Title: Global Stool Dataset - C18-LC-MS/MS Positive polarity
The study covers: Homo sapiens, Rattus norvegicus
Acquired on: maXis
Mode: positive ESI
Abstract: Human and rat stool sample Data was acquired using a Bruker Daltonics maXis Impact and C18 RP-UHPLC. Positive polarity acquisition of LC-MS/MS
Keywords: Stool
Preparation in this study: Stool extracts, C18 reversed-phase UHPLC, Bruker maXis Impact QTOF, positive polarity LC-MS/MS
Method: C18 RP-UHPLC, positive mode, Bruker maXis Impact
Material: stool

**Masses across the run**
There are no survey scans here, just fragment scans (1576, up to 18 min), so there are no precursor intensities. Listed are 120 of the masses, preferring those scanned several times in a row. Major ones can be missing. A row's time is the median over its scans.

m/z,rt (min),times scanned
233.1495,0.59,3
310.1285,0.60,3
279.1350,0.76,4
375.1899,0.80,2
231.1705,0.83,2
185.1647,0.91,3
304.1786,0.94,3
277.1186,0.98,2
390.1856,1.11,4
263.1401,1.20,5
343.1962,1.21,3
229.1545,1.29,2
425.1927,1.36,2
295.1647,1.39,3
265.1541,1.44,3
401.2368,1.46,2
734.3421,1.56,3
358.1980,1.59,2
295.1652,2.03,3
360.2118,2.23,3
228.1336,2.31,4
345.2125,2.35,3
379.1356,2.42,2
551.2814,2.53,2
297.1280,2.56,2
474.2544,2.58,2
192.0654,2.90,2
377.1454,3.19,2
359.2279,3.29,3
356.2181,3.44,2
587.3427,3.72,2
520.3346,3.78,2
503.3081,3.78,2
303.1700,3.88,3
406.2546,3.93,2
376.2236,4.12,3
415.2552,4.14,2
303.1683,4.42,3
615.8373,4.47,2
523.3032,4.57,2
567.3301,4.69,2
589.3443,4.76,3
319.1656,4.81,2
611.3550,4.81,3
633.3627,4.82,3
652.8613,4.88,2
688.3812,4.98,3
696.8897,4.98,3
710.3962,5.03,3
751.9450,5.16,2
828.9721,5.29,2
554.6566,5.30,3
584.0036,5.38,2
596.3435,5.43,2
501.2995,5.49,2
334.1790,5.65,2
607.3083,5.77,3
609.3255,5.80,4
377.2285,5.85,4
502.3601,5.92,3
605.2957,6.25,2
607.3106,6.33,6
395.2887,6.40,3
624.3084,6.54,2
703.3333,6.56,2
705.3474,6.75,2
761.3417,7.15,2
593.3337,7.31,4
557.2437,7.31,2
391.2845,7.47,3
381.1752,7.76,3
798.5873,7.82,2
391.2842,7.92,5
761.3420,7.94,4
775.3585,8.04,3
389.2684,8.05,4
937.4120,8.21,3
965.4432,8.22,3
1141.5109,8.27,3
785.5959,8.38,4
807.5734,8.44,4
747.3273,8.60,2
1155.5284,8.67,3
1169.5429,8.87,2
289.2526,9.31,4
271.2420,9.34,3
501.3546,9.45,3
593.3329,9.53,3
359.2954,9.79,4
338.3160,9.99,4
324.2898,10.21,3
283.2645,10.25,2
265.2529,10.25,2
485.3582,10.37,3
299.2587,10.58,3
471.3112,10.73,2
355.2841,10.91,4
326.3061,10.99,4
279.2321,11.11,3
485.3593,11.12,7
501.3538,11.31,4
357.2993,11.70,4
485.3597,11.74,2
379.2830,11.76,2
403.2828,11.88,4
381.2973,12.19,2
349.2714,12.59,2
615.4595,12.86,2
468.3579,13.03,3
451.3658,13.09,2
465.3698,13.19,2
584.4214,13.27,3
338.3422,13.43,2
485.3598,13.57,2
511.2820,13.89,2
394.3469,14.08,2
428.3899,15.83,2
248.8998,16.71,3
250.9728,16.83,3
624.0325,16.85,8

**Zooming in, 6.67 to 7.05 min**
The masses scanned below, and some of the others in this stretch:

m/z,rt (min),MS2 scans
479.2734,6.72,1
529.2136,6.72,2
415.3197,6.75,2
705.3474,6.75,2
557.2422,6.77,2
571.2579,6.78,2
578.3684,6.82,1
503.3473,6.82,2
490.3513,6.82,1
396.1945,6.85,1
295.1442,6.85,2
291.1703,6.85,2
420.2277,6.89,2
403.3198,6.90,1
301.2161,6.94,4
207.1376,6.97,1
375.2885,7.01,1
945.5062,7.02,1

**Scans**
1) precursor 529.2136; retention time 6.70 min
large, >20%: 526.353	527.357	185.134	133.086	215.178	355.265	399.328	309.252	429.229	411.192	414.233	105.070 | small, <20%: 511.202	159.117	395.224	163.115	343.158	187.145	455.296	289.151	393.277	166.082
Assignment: Neutral losses: H2O to 511.202. Small ions: 159.117 C12H15+, 133.086 C6H13O3+, 105.070 C8H9+. Possible markers: 133.086 (polyethylene glycol unit).

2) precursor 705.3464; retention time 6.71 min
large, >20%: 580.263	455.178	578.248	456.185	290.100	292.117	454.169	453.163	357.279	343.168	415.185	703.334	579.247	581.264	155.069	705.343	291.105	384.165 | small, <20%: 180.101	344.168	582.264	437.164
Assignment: Best ion formula, uncertain: C38H49N4O9+. Another ion of the same compound would help confirm this.
Peak assignments:
- 155.069 C6H9N3O2+•
- 292.117 C15H18NO5+
- 343.168 C24H23O2+
- 357.279 C24H37O2+
- 384.165 C18H26NO8+
- 415.185 C22H27N2O6+
- 437.164 C19H25N4O8+
- 454.169 C19H26N4O9+•
- 578.248 C31H36N3O8+
- 580.263 C31H38N3O8+
- 582.264 C30H38N4O8+•
- 705.343 precursor

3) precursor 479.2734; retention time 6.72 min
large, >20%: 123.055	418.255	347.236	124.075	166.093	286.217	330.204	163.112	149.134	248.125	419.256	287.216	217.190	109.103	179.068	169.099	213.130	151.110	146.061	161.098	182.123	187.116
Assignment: Best ion formula, uncertain: C25H39N2O7+. A better scan would help confirm this.
Peak assignments:
- 123.055 C6H7N2O+
- 124.075 C7H10NO+
- 151.110 C10H15O+
- 163.112 C11H15O+
- 217.190 C11H25N2O2+
- 286.217 C19H28NO+
- 418.255 C24H36NO5+ loss of CH3NO2
- 419.256 C23H35N2O5+ loss of C2H4O2

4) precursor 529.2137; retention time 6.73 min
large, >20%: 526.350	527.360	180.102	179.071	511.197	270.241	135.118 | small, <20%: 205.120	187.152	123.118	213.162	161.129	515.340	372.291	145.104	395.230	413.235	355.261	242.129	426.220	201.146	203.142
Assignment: Not annotated.

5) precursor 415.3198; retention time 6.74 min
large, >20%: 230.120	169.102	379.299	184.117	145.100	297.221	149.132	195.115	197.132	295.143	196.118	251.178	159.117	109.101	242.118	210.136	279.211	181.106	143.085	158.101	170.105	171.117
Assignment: Best ion formula, uncertain: C27H43O3+. Some main peaks are unassigned, so the spectrum may be mixed.

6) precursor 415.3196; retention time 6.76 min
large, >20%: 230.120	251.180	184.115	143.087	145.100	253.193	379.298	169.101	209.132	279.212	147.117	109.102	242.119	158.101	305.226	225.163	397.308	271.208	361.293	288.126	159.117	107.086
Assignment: Composition C27H43O3+; not identified further. Some main peaks are unassigned, so the spectrum may be mixed.

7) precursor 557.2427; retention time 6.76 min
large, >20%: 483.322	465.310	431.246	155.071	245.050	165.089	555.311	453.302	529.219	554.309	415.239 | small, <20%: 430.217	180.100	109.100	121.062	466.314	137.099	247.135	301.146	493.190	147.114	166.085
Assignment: Small ions: 155.071 C8H11O3+.

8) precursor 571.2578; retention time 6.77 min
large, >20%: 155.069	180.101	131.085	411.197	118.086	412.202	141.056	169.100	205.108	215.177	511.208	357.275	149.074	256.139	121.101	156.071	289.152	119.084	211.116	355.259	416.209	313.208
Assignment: Small ions: 169.100 C13H13+, 131.085 C10H11+, 121.101 C9H13+, 118.086 C5H12NO2+.

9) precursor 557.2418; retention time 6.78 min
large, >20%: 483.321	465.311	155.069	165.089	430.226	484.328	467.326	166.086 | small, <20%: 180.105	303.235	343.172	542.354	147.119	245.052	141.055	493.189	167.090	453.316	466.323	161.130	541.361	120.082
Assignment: Small ions: 141.055 C7H9O3+.

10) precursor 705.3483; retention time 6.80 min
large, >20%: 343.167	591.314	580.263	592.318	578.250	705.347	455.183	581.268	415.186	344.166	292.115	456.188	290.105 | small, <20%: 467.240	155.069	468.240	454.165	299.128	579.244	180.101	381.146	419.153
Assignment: Best ion formula, uncertain: C38H49N4O9+. Another ion of the same compound would help confirm this.
Peak assignments:
- 155.069 C6H9N3O2+•
- 180.101 C10H14NO2+
- 415.186 C22H27N2O6+
- 419.153 C19H23N4O7+
- 454.165 C28H24NO5+
- 456.188 C24H28N2O7+•
- 579.244 C30H35N4O8+
- 580.263 C31H38N3O8+
- 705.347 precursor

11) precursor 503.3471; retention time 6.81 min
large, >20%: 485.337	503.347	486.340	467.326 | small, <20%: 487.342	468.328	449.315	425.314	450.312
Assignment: Best ion formula, uncertain: C29H47N2O5+. A better scan would help confirm this.
Peak assignments:
- 467.326 C29H43N2O3+ loss of 2 H2O
- 485.337 C29H45N2O4+ loss of H2O
- 503.347 precursor

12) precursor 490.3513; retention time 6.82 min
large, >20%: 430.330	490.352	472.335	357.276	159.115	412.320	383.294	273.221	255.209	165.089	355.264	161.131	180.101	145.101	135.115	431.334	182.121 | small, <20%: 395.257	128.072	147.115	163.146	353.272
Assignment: Best ion formula, uncertain: C29H48NO5+.

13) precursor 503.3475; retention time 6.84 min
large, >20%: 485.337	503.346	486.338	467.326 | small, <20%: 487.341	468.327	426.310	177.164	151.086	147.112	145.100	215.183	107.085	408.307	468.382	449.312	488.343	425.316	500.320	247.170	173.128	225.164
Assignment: Best ion formula, uncertain: C29H47N2O5+. A better scan would help confirm this.
Peak assignments:
- 467.326 C29H43N2O3+ loss of 2 H2O
- 485.337 C29H45N2O4+ loss of H2O
- 503.346 precursor

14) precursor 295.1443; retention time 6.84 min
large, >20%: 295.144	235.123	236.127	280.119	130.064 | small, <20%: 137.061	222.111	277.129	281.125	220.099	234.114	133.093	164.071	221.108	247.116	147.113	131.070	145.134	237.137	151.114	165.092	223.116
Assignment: Composition C18H19N2O2+; not identified further.

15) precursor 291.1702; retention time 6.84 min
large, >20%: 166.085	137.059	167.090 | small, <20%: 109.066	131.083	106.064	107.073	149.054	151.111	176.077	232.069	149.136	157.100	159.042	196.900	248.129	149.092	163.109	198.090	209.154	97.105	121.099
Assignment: Likely formula C16H22N2O3 ([M+H]+, ion C16H23N2O3+).
Peak assignments:
- 107.073 C7H9N+•
- 137.059 C8H9O2+
- 149.092 C5H13N2O3+
- 151.111 C10H15O+
- 157.100 C12H13+
- 166.085 C9H12NO2+
- 198.090 C13H12NO+
- 209.154 C13H21O2+ loss of C3H2N2O
- 248.129 C14H18NO3+ loss of C2H5N

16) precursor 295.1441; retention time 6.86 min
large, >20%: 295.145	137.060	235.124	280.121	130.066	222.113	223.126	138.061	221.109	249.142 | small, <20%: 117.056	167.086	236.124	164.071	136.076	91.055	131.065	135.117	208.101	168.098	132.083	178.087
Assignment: Best ion formula, uncertain: C18H19N2O2+.

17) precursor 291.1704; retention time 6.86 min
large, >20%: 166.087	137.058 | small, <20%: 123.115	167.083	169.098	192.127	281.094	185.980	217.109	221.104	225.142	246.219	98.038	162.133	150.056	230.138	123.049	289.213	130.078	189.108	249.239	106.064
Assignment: Best ion formula, uncertain: C16H23N2O3+. Some main peaks are unassigned, so the spectrum may be mixed.

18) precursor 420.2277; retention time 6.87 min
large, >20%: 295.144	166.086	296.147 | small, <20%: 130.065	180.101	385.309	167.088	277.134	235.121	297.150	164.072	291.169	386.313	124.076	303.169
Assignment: Best ion formula, uncertain: C25H30N3O3+.
Peak assignments:
- 130.065 C9H8N+
- 166.086 C9H12NO2+
- 180.101 C10H14NO2+
- 295.144 C18H19N2O2+

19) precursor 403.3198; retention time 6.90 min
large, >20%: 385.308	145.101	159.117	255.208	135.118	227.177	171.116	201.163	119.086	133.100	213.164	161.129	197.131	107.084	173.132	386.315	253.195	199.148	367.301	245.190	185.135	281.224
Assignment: Composition C26H43O3+; not identified further.
Peak assignments:
- 119.086 C9H11+
- 133.100 C10H13+
- 145.101 C11H13+
- 159.117 C12H15+
- 171.116 C13H15+
- 173.132 C13H17+
- 199.148 C15H19+
- 201.163 C15H21+
- 213.164 C16H21+
- 245.190 C17H25O+
- 367.301 C26H39O+ loss of 2 H2O
- 385.308 C26H41O2+ loss of H2O
- 386.315 C26H42O2+•

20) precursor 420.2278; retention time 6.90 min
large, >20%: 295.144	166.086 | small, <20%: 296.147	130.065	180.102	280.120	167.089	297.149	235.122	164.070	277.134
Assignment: Best ion formula, uncertain: C25H30N3O3+.
Peak assignments:
- 130.065 C9H8N+
- 166.086 C9H12NO2+
- 180.102 C10H14NO2+
- 295.144 C18H19N2O2+

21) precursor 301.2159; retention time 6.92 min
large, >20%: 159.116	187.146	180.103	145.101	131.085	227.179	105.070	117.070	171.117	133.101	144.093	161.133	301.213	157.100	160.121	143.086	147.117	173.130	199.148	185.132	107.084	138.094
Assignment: Composition C20H29O2+; not identified further.
Peak assignments:
- 105.070 C8H9+
- 117.070 C9H9+
- 131.085 C10H11+
- 133.101 C10H13+
- 143.086 C11H11+
- 144.093 C11H12+•
- 145.101 C11H13+
- 147.117 C11H15+
- 159.116 C12H15+
- 161.133 C12H17+
- 171.117 C13H15+
- 185.132 C14H17+
- 199.148 C15H19+
- 227.179 C17H23+ loss of C3H6O2
- 301.213 precursor

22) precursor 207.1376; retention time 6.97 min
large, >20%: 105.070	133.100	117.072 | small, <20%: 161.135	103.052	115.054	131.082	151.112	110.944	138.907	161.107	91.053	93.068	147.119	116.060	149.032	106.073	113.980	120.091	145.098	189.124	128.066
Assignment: Likely formula C13H18O2 ([M+H]+, ion C13H19O2+).
Peak assignments:
- 91.053 C7H7+
- 105.070 C8H9+
- 133.100 C10H13+ loss of C3H6O2
- 151.112 C10H15O+ loss of C3H4O

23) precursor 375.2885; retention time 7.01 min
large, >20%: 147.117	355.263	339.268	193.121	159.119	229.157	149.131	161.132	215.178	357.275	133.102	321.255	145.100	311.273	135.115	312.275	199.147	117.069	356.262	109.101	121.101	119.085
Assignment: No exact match. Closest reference: 6a,12a-Dihydroxylithocholic acid, CC(CCC(=O)O)C1CCC2C3CC(O)C4CC(O)CCC4(C)C3CC(O)C12C ([M+H-H2O]+ 391.2843), shifted by -15.9949 (-O). That gives C24H39O3+. The scaffold is a hypothesis.
Peak assignments:
- 109.101 C8H13+
- 119.085 C9H11+
- 121.101 C9H13+
- 145.100 C11H13+
- 147.117 C11H15+
- 161.132 C12H17+
- 193.121 C12H17O2+
- 199.147 C15H19+
- 229.157 C16H21O+
- 311.273 C23H35+ loss of CH2O2 + H2O
- 321.255 C24H33+ loss of 3 H2O
- 339.268 C24H35O+ loss of 2 H2O

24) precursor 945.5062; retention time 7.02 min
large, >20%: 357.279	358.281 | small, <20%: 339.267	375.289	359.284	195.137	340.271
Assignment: Composition C48H81O14S2+; not identified further.
Peak assignments:
- 339.267 C24H35O+
- 357.279 C24H37O2+
- 375.289 C24H39O3+
Possible structures for C24H40O7S [2M+H]+ (probability):
- Ursodeoxycholic acid 3-sulfate, CC(CCC(=O)O)C1CCC2C3C(O)CC4CC(OS(=O)(=O)O)CCC4(C)C3CCC12C (0.13)
- CC(CCC(=O)O)C1CCC2C3CCC4CC(OS(=O)(=O)O)CCC4(C)C3CC(O)C12C (0.12)
- deoxycholic acid 12-sulfate, CC(CCC(=O)O)C1CCC2C3CCC4CC(O)CCC4(C)C3CC(OS(=O)(=O)O)C12C (0.06)
- Chenodeoxycholic acid sulfate, CC(CCC(=O)O)C1CCC2C3C(OS(=O)(=O)O)CC4CC(O)CCC4(C)C3CCC12C (0.04)
- something else (0.65)

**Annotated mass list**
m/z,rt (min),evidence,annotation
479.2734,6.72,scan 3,tentatively C25H39N2O7+
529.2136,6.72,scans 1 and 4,unknown
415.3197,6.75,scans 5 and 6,tentatively C27H43O3+ (the spectrum may be mixed)
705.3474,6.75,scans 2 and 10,tentatively C38H49N4O9+
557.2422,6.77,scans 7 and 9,unknown
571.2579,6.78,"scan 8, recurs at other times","unknown (perhaps background, or a peak's tail)"
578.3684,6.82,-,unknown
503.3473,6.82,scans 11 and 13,tentatively C29H47N2O5+
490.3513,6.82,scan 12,tentatively C29H48NO5+
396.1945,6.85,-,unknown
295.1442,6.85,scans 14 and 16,probably C18H19N2O2+
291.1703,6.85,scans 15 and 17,probably C16H22N2O3 [M+H]+
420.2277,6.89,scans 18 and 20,tentatively C25H30N3O3+
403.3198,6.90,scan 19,C26H43O3+
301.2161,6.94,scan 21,C20H29O2+
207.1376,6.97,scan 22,probably C13H18O2 [M+H]+
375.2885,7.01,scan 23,C24H39O3+
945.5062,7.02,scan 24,C48H81O14S2+